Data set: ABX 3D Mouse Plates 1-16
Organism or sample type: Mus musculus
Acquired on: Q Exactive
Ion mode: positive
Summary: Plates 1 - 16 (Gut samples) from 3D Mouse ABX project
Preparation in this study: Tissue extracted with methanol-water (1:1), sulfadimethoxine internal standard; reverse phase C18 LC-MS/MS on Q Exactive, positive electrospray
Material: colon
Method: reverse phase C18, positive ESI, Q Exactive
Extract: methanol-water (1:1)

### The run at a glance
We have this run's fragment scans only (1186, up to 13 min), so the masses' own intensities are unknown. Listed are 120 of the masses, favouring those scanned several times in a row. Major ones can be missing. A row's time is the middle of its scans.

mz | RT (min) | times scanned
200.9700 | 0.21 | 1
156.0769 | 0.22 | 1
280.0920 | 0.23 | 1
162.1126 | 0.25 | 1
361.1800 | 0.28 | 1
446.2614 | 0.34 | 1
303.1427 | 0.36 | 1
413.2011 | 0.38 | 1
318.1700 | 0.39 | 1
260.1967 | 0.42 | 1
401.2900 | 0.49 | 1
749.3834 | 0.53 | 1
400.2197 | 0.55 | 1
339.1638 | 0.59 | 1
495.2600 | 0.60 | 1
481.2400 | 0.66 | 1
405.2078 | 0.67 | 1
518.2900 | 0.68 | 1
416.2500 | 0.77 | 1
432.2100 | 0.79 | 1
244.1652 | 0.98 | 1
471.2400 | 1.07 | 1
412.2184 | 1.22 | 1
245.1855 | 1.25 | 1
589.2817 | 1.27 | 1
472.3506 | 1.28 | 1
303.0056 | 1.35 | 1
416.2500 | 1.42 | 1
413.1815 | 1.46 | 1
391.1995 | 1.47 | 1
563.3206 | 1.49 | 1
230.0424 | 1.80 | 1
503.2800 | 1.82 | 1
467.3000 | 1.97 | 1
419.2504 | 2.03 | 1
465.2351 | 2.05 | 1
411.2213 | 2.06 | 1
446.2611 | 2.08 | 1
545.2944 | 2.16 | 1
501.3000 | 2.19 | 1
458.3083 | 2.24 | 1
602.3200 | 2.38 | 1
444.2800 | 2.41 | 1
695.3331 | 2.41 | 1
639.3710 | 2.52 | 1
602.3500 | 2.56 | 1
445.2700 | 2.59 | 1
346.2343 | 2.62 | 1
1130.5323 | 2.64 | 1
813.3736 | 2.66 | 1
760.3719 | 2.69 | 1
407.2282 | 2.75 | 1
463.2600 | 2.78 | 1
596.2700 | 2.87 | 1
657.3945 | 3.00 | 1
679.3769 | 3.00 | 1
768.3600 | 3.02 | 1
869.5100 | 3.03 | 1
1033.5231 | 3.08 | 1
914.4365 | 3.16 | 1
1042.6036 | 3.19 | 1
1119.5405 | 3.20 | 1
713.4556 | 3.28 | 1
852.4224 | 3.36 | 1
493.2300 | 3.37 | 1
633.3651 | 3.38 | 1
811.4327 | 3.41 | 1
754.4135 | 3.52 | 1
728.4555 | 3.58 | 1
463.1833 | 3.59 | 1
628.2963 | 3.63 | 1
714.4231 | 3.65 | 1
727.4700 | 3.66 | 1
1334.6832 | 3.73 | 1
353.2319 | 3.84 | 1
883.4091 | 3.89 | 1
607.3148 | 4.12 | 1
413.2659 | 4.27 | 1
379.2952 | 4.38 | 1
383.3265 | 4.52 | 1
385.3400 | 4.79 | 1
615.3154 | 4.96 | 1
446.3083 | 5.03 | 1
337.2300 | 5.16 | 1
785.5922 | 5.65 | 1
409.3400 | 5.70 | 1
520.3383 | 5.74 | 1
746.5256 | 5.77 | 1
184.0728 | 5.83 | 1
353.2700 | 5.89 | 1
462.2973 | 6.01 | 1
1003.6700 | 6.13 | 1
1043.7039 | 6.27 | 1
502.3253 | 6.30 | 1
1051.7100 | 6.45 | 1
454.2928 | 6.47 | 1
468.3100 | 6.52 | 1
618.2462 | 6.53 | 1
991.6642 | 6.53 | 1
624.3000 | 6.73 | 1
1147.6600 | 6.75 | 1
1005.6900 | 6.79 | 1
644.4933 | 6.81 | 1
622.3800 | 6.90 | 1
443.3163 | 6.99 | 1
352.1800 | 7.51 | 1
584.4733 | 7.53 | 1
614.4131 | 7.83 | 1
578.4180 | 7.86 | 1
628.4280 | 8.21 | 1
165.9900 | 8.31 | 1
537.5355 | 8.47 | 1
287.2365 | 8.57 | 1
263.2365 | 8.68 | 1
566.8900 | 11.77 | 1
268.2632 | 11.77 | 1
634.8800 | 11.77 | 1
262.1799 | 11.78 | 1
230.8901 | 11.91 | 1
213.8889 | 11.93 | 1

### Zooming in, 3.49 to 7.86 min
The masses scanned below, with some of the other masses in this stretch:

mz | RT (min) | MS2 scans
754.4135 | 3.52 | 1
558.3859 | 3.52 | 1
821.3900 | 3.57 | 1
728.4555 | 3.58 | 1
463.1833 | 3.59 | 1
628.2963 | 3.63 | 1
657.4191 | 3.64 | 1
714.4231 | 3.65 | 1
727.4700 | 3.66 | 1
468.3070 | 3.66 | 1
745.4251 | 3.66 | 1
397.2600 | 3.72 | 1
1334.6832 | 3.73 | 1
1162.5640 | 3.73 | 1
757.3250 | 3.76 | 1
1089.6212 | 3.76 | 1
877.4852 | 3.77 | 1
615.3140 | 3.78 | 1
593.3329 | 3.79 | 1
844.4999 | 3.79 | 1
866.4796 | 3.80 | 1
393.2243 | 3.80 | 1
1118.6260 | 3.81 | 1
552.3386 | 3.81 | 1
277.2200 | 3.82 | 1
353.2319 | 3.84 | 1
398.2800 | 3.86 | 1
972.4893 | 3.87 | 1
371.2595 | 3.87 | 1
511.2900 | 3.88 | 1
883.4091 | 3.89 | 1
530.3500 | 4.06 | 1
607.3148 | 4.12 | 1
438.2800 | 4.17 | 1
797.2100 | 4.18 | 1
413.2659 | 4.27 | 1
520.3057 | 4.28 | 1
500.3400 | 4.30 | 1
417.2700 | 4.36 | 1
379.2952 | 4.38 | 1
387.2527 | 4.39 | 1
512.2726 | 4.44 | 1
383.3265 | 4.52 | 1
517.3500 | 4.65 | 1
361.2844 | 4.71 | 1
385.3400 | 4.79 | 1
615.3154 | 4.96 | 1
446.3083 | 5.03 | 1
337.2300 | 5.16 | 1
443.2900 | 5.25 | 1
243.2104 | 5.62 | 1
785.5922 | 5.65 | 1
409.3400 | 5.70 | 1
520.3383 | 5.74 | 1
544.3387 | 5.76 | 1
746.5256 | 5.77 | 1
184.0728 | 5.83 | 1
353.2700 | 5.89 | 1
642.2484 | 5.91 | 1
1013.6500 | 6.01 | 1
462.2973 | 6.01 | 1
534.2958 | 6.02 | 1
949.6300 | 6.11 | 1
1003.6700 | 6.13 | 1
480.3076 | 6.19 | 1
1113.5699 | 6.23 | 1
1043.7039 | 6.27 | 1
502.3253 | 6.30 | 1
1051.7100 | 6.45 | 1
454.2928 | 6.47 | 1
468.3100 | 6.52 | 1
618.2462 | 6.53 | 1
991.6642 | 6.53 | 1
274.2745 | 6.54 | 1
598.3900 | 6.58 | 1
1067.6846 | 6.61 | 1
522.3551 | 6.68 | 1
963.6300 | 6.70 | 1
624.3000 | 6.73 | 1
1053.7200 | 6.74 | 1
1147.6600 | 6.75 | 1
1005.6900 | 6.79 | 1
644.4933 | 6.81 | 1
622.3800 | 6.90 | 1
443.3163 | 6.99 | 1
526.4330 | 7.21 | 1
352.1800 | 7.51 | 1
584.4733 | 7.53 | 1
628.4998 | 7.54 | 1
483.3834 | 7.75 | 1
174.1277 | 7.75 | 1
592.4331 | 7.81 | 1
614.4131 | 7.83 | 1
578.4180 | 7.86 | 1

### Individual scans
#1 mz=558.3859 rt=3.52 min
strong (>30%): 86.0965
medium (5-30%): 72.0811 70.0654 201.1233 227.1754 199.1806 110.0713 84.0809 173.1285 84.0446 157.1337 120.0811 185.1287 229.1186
[M+H]+ of C27H51N5O7; a weak lead is CCC(C)C(NC(=O)C(N)CC(C)C)C(=O)NC(CO)C(=O)NC(CC(C)C)C(=O)NC(CC(C)C)C(=O)O or something close to it. Estimated probability 0.51.
Peaks: 229.1186 C10H17N2O4+; 227.1754 C12H23N2O2+; 201.1233 C9H17N2O3+; 199.1806 C11H23N2O+; 185.1287 C9H17N2O2+; 173.1285 C8H17N2O2+; 157.1337 C8H17N2O+; 120.0811 C8H10N+; 110.0713 C5H8N3+; 86.0965 C5H12N+; 84.0809 C5H10N+; 84.0446 C4H6NO+; 72.0811 C4H10N+; 70.0654 C4H8N+

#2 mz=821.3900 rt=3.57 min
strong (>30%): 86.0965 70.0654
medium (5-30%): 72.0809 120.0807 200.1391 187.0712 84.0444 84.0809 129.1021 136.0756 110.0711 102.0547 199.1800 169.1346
Fragments with one fitting formula: 136.0756 C8H10NO+, 120.0807 C8H10N+, 110.0711 C5H8N3+, 102.0547 C4H8NO2+, 86.0965 C5H12N+, 84.0809 C5H10N+, 84.0444 C4H6NO+, 72.0809 C4H10N+, 70.0654 C4H8N+. No formula scored well. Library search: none.

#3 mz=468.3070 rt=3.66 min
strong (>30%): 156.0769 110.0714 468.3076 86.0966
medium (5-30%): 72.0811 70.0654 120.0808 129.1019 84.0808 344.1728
Tentative composition C24H42N3O6+. This scan alone may not settle the call. Estimated probability 0.74.
Peaks: 468.3076 C24H42N3O6+ precursor; 156.0769 C6H10N3O2+; 120.0808 C8H10N+; 110.0714 C5H8N3+; 86.0966 C5H12N+; 84.0808 C5H10N+; 72.0811 C4H10N+; 70.0654 C4H8N+

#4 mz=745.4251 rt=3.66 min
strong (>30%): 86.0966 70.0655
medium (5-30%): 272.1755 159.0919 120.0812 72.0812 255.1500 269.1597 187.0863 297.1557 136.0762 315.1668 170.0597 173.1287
Tentative composition C36H57N8O9+. Estimated probability 0.53.
Peaks: 272.1755 C16H22N3O+; 255.1500 C16H19N2O+; 187.0863 C11H11N2O+; 173.1287 C8H17N2O2+; 170.0597 C11H8NO+; 159.0919 C10H11N2+; 136.0762 C8H10NO+; 120.0812 C8H10N+; 86.0966 C5H12N+; 72.0812 C4H10N+; 70.0655 C4H8N+

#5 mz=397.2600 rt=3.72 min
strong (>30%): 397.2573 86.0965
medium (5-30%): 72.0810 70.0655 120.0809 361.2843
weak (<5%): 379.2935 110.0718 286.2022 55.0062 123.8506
Tentative formulas, best first: C23H33N4O2+ 0.53. Top candidate: [M+H]+ of C23H32N4O2. Under C23H33N4O2+: fragment formulas: 120.0809 C8H10N+, 110.0718 C5H8N3+, 86.0965 C5H12N+, 72.0810 C4H10N+, 70.0655 C4H8N+. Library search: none.

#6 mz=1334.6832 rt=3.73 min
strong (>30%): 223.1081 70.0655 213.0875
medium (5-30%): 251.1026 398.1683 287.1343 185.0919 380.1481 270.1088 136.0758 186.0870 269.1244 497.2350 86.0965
Fragments with one fitting formula: 136.0758 C8H10NO+, 86.0965 C5H12N+, 70.0655 C4H8N+. No formula scored well. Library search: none.

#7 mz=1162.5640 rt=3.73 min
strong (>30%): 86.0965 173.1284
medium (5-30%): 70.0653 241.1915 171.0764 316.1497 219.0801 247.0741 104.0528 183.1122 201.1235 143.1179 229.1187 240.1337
Fragments with one fitting formula: 173.1284 C8H17N2O2+, 171.0764 C7H11N2O3+, 143.1179 C7H15N2O+, 86.0965 C5H12N+, 70.0653 C4H8N+. No formula scored well. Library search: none.

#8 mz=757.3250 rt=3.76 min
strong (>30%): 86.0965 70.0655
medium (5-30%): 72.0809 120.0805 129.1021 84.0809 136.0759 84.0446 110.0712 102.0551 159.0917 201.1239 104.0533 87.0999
Fragments with one fitting formula: 159.0917 C10H11N2+, 136.0759 C8H10NO+, 120.0805 C8H10N+, 110.0712 C5H8N3+, 102.0551 C4H8NO2+, 86.0965 C5H12N+, 84.0809 C5H10N+, 84.0446 C4H6NO+, 72.0809 C4H10N+, 70.0655 C4H8N+. No formula scored well. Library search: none.

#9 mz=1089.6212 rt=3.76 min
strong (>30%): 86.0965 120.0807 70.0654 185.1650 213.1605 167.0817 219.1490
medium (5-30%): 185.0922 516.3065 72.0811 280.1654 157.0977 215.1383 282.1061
C52H85N10O15+; most likely C52H84N10O15 as [M+H]+. No structure assigned. Estimated probability 0.73.
Peaks: 280.1654 C14H22N3O3+; 219.1490 C13H19N2O+; 215.1383 C10H19N2O3+; 213.1605 C11H21N2O2+; 185.1650 C10H21N2O+; 185.0922 C8H13N2O3+; 167.0817 C8H11N2O2+; 157.0977 C7H13N2O2+; 120.0807 C8H10N+; 86.0965 C5H12N+; 72.0811 C4H10N+; 70.0654 C4H8N+

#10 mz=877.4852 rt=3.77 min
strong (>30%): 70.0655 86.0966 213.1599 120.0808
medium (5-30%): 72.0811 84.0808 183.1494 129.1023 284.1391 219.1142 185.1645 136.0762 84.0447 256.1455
[M+H]+ of C45H64N8O10; a weak lead is Spinorphin, CC(C)CC(N)C(=O)NC(C(=O)NC(C(=O)NC(Cc1ccc(O)cc1)C(=O)N1CCCC1C(=O)NC(Cc1c[nH]c2ccccc12)C(=O)NC(C(=O)O)C(C)O)C(C)C)C(C)C or something close to it. This scan alone may not settle the call. Estimated probability 0.58.
Peaks: 284.1391 C16H18N3O2+; 213.1599 C11H21N2O2+; 185.1645 C10H21N2O+; 183.1494 C10H19N2O+; 136.0762 C8H10NO+; 120.0808 C8H10N+; 86.0966 C5H12N+; 84.0808 C5H10N+; 84.0447 C4H6NO+; 72.0811 C4H10N+; 70.0655 C4H8N+

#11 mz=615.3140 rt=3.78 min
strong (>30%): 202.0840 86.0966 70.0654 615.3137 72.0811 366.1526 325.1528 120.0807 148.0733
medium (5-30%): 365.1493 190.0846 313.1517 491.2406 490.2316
[M+Na]+ of C33H44N4O6; best candidate, uncertain: Urobilinogen, CCC1=C(C)C(Cc2[nH]c(Cc3[nH]c(CC4NC(=O)C(C)=C4CC)c(C)c3CCC(=O)O)c(CCC(=O)O)c2C)NC1=O. Estimated probability 0.55. Class: Tetrapyrroles and derivatives.
Peaks: 615.3137 C33H44N4NaO6+ precursor; 491.2406 C28H36NaO6+; 490.2316 C26H33N3NaO5+; 365.1493 C21H21N2O4+; 325.1528 C17H22N2NaO3+; 202.0840 C10H13NNaO2+; 190.0846 C9H13NNaO2+; 148.0733 C7H11NNaO+; 120.0807 C8H10N+; 86.0966 C5H12N+; 72.0811 C4H10N+; 70.0654 C4H8N+
Candidates for C33H44N4O6 [M+Na]+, with the chance of each: Urobilinogen, CCC1=C(C)C(Cc2[nH]c(Cc3[nH]c(CC4NC(=O)C(C)=C4CC)c(C)c3CCC(=O)O)c(CCC(=O)O)c2C)NC1=O 0.55; CCC1=C(C)C(Cc2[nH]c(Cc3[nH]c(CC4NC(=O)C(CC)=C4C)c(C)c3CCC(=O)O)c(CCC(=O)O)c2C)NC1=O 0.09; none of these 0.36

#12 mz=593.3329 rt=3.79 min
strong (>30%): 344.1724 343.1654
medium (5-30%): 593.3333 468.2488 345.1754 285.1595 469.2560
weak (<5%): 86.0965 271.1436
Appears at about the same time as scan 11, and the two masses fit one molecule, C33H44N4O6, as [M+Na]+ there and [M+H]+ here. That would make the ion C33H45N4O6+.
Peaks: 593.3333 C33H45N4O6+ precursor; 468.2488 C26H34N3O5+; 344.1724 C19H24N2O4+•; 343.1654 C19H23N2O4+; 285.1595 C17H21N2O2+
Candidates for C33H44N4O6 [M+H]+, with the chance of each: CCC1=C(C)C(Cc2[nH]c(C=C3N=C(CC4NC(=O)C(C)C4CC)C(C)=C3CCC(=O)O)c(CCC(=O)O)c2C)NC1=O (in silico) 0.16; none of these 0.84

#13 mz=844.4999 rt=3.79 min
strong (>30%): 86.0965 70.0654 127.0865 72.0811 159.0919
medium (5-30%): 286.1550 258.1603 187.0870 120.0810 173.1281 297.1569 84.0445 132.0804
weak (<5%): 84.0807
Fragments with one fitting formula: 159.0919 C10H11N2+, 132.0804 C9H10N+, 127.0865 C6H11N2O+, 120.0810 C8H10N+, 86.0965 C5H12N+, 84.0445 C4H6NO+, 72.0811 C4H10N+, 70.0654 C4H8N+. No formula scored well. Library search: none.

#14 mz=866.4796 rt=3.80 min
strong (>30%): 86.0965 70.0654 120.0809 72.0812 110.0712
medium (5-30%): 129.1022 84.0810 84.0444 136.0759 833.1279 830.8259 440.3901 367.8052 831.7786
Fragments with one fitting formula: 136.0759 C8H10NO+, 120.0809 C8H10N+, 110.0712 C5H8N3+, 86.0965 C5H12N+, 84.0810 C5H10N+, 84.0444 C4H6NO+, 72.0812 C4H10N+, 70.0654 C4H8N+. No formula scored well. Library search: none.

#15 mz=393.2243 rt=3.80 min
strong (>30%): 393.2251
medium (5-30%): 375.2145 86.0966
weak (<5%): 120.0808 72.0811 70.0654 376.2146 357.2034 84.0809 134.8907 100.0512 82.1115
Mass differences fit H2O to 375.2145. Fragments with one fitting formula: 120.0808 C8H10N+, 86.0966 C5H12N+, 72.0811 C4H10N+, 70.0654 C4H8N+. No formula scored well. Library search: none.

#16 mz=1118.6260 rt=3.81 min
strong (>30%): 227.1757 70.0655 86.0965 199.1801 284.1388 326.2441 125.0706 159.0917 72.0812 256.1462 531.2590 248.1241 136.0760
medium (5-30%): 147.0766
C56H84N11O13+; most likely C56H83N11O13 as [M+H]+. No structure assigned. Estimated probability 0.74.
Peaks: 326.2441 C17H32N3O3+; 284.1388 C16H18N3O2+; 256.1462 C17H20O2+•; 248.1241 C9H18N3O5+; 227.1757 C12H23N2O2+; 199.1801 C11H23N2O+; 159.0917 C10H11N2+; 147.0766 C5H11N2O3+; 136.0760 C8H10NO+; 125.0706 C6H9N2O+; 86.0965 C5H12N+; 72.0812 C4H10N+; 70.0655 C4H8N+
Candidates for C56H83N11O13 [M+H]+, with the chance of each: CC(C)CC(N)C(=O)NC(CC(C)C)C(=O)NC(C(=O)NC(C(=O)NC(Cc1ccc(O)cc1)C(=O)N1CCCC1C(=O)NC(Cc1c[nH]c2ccccc12)C(=O)NC(C(=O)NC(CCC(N)=O)C(=O)O)C(C)O)C(C)C)C(C)C (in silico) 0.16; none of these 0.84

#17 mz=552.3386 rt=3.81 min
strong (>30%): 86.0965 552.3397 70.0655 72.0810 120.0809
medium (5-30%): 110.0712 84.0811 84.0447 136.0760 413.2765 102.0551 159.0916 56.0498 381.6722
Tentative composition C27H46N5O7+. Another ion of the same compound would help confirm this. Estimated probability 0.53.
Peaks: 552.3397 C27H46N5O7+ precursor; 413.2765 C20H37N4O5+; 159.0916 C10H11N2+; 136.0760 C8H10NO+; 120.0809 C8H10N+; 110.0712 C5H8N3+; 102.0551 C4H8NO2+; 86.0965 C5H12N+; 84.0811 C5H10N+; 84.0447 C4H6NO+; 72.0810 C4H10N+; 70.0655 C4H8N+; 56.0498 C3H6N+

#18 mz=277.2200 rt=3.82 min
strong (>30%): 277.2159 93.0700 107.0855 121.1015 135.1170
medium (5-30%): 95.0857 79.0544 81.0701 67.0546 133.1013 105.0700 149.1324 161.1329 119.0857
Fragments with one fitting formula: 67.0546 C5H7+. Tentative formulas, best first: C15H33O2S+ 0.19. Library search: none.

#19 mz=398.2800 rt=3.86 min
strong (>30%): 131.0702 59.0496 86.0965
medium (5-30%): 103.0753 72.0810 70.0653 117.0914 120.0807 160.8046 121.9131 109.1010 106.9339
Fragments with one fitting formula: 131.0702 C6H11O3+, 120.0807 C8H10N+, 117.0914 C6H13O2+, 109.1010 C8H13+, 103.0753 C5H11O2+, 86.0965 C5H12N+, 72.0810 C4H10N+, 70.0653 C4H8N+, 59.0496 C3H7O+. No formula scored well. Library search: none.

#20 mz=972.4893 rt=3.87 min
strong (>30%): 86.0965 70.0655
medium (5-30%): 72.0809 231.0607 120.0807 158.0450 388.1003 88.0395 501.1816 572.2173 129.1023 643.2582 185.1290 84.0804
Tentative composition C50H67N8O12+. The selected precursor is its M+1 isotope peak. Estimated probability 0.56.

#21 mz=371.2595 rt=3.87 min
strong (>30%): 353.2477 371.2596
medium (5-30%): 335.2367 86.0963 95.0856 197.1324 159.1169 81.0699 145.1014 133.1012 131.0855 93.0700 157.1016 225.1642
Fragments with one fitting formula: 159.1169 C12H15+, 157.1016 C12H13+, 145.1014 C11H13+, 133.1012 C10H13+, 131.0855 C10H11+, 95.0856 C7H11+, 93.0700 C7H9+, 86.0963 C5H12N+, 81.0699 C6H9+. No formula scored well. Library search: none.

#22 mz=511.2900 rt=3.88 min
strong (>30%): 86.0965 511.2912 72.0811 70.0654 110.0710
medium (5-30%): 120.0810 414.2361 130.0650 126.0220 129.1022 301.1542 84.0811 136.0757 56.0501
Tentative composition C26H40N4NaO5+. Estimated probability 0.54.
Peaks: 511.2912 C26H40N4NaO5+ precursor; 414.2361 C21H33N3NaO4+ (C5H7NO lost); 301.1542 C17H21N2O3+; 136.0757 C8H10NO+; 130.0650 C9H8N+; 120.0810 C8H10N+; 110.0710 C5H8N3+; 86.0965 C5H12N+; 84.0811 C5H10N+; 72.0811 C4H10N+; 70.0654 C4H8N+; 56.0501 C3H6N+

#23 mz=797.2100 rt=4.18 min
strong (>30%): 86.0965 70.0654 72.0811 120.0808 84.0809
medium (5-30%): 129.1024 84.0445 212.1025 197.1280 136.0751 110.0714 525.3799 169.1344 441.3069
Fragments with one fitting formula: 169.1344 C9H17N2O+, 120.0808 C8H10N+, 110.0714 C5H8N3+, 86.0965 C5H12N+, 84.0809 C5H10N+, 84.0445 C4H6NO+, 72.0811 C4H10N+, 70.0654 C4H8N+. No formula scored well. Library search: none.

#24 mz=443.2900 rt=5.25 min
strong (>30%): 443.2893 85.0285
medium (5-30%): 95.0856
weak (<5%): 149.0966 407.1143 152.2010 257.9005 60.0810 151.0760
The ion is C26H39N2O4+. This scan alone may not settle the call. Estimated probability 0.90.
Peaks: 443.2893 C26H39N2O4+ precursor; 151.0760 C9H11O2+; 149.0966 C10H13O+; 95.0856 C7H11+; 85.0285 C4H5O2+; 60.0810 C3H10N+

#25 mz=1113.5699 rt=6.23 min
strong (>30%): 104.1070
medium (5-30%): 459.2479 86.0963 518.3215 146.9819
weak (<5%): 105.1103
Fragments with one fitting formula: 104.1070 C5H14NO+, 86.0963 C5H12N+. No formula scored well. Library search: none.

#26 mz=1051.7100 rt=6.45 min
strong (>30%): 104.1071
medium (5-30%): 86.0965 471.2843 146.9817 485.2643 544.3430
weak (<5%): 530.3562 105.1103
Fragments with one fitting formula: 104.1071 C5H14NO+, 86.0965 C5H12N+. No formula scored well. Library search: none.

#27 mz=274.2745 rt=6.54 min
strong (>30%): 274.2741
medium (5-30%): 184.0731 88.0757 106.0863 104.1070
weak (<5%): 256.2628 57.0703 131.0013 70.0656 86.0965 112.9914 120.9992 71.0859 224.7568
Fragments with one fitting formula: 106.0863 C4H12NO2+, 104.1070 C5H14NO+, 88.0757 C4H10NO+, 86.0965 C5H12N+, 71.0859 C5H11+, 70.0656 C4H8N+, 57.0703 C4H9+. No formula scored well. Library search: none.

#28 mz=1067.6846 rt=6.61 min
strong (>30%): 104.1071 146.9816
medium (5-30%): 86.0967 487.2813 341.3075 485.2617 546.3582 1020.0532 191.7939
Tentative composition C52H104N2NaO14P2+. The selected precursor is its M+2 isotope peak. Estimated probability 0.63.

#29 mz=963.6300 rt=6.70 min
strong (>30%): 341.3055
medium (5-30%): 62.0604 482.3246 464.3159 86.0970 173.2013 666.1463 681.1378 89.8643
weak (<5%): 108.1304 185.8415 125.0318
Fragments with one fitting formula: 173.2013 C10H25N2+, 86.0970 C5H12N+, 62.0604 C2H8NO+. No formula scored well. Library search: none.

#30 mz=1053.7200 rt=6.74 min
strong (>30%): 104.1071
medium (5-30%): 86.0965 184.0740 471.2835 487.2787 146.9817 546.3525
Fragments with one fitting formula: 104.1071 C5H14NO+, 86.0965 C5H12N+. No formula scored well. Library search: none.

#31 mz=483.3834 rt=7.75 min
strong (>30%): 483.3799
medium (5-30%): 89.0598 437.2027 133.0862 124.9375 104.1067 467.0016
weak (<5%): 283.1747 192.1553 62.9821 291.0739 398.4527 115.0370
Fragments with one fitting formula: 133.0862 C6H13O3+, 104.1067 C5H14NO+, 89.0598 C4H9O2+. No formula scored well. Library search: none.

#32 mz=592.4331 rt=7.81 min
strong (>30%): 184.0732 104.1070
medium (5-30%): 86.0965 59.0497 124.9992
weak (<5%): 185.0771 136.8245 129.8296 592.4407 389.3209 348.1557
Level 3: LPC 23:1 | C31H62NO7P | [M+H]+. The chain is known only by its carbons and double bonds.
Peaks: 592.4407 C31H63NO7P+ precursor; 184.0732 C5H15NO4P+; 124.9992 C2H6O4P+; 104.1070 C5H14NO+; 86.0965 C5H12N+; 59.0497 C3H7O+

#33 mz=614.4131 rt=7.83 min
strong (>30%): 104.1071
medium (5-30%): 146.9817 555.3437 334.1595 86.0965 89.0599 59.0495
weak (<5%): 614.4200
Comes out with scan 32, and the two masses fit one molecule, C31H62NO7P, as [M+H]+ there and [M+Na]+ here. That would make the ion C31H62NNaO7P+.
Peaks: 614.4200 C31H62NNaO7P+ precursor; 555.3437 C28H53NaO7P+ (C3H9N lost); 146.9817 C2H5NaO4P+; 104.1071 C5H14NO+; 86.0965 C5H12N+; 59.0495 C3H7O+

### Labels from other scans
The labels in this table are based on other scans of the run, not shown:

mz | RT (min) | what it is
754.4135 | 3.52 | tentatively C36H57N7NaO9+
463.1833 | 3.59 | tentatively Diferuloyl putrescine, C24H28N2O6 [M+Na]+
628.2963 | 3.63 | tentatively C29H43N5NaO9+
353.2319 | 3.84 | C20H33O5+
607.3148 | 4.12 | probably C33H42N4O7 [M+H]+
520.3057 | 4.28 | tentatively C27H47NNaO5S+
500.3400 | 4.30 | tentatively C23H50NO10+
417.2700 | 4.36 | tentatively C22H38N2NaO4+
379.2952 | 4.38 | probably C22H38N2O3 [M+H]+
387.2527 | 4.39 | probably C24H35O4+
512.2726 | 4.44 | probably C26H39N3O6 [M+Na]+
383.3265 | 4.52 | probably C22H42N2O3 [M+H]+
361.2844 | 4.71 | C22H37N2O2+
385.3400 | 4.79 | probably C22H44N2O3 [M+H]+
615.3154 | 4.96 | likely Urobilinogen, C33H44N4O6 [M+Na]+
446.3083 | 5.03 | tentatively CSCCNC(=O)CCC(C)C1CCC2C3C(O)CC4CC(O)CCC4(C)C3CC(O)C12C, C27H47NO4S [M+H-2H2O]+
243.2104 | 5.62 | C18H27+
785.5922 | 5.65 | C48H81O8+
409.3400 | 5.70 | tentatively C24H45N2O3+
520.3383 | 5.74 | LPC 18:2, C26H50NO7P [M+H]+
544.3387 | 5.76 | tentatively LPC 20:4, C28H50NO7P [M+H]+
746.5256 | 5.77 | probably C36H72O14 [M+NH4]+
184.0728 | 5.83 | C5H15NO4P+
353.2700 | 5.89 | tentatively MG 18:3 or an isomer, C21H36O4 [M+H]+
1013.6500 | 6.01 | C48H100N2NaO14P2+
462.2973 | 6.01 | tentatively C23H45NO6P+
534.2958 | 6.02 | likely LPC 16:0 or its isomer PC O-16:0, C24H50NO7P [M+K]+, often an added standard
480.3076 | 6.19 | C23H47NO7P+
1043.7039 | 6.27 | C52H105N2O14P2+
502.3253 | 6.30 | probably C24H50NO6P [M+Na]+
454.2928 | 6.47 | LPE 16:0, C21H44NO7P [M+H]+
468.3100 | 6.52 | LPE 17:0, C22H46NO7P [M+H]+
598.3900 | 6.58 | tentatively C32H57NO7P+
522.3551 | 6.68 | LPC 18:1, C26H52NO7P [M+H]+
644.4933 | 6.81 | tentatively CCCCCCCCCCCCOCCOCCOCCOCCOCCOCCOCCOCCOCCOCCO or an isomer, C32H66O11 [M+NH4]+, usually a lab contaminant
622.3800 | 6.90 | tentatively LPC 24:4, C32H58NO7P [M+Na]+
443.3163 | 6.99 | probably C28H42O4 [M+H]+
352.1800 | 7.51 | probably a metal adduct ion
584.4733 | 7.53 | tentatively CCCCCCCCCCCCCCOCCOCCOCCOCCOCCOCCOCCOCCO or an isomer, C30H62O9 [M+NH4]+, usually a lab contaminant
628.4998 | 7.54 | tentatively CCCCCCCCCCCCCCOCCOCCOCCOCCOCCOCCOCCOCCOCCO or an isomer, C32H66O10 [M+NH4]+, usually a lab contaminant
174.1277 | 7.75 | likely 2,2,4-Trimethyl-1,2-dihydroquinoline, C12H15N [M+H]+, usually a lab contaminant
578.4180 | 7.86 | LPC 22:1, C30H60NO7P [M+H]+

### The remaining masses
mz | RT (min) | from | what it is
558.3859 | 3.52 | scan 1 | tentatively CCC(C)C(NC(=O)C(N)CC(C)C)C(=O)NC(CO)C(=O)NC(CC(C)C)C(=O)NC(CC(C)C)C(=O)O or an isomer, C27H51N5O7 [M+H]+
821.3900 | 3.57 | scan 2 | unknown
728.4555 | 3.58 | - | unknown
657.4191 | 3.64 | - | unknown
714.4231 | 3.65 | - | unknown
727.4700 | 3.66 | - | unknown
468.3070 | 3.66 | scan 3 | tentatively C24H42N3O6+
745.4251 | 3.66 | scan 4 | tentatively C36H57N8O9+
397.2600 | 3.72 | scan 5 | unknown
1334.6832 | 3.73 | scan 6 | unknown
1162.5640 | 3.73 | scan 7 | unknown
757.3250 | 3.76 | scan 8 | unknown
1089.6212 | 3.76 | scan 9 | probably C52H84N10O15 [M+H]+
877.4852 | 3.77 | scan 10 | tentatively Spinorphin or an isomer, C45H64N8O10 [M+H]+
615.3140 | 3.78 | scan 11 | tentatively Urobilinogen, C33H44N4O6 [M+Na]+
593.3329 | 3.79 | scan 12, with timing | probably [M+H]+ of the molecule that gives 615.3140 (tentatively Urobilinogen)
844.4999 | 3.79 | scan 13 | unknown
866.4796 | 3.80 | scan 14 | unknown
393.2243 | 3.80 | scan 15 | unknown
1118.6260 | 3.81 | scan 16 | probably C56H83N11O13 [M+H]+
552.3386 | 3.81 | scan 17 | tentatively C27H46N5O7+
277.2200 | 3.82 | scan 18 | unknown
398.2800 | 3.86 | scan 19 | unknown
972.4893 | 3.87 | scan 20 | perhaps an isotope peak of C50H67N8O12+
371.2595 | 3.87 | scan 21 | unknown
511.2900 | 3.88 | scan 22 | tentatively C26H40N4NaO5+
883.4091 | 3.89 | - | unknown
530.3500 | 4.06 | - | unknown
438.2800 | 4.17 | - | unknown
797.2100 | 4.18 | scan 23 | unknown
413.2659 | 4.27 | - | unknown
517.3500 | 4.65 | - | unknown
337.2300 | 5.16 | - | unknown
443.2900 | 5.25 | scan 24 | probably C26H39N2O4+
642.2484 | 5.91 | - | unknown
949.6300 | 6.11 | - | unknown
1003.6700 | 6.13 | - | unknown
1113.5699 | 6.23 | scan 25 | unknown
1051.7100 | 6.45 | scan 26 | unknown
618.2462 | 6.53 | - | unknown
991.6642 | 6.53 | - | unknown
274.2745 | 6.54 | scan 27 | unknown
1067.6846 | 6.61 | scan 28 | perhaps an isotope peak of C52H104N2NaO14P2+
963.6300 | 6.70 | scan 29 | unknown
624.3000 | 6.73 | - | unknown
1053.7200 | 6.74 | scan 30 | unknown
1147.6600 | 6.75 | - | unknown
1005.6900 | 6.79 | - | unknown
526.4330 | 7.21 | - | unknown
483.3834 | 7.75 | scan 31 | unknown
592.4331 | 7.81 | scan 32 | LPC 23:1, C31H62NO7P [M+H]+
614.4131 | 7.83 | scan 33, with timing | probably [M+Na]+ of the molecule that gives 592.4331 (LPC 23:1)

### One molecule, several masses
- At 3.78 min, 2 masses probably come from one molecule, tentatively Urobilinogen (C33H44N4O6): 615.3140 [M+Na]+ and 593.3329 [M+H]+.
- At 7.81 min, 2 masses probably come from one molecule, LPC 23:1 (C31H62NO7P): 592.4331 [M+H]+ and 614.4131 [M+Na]+.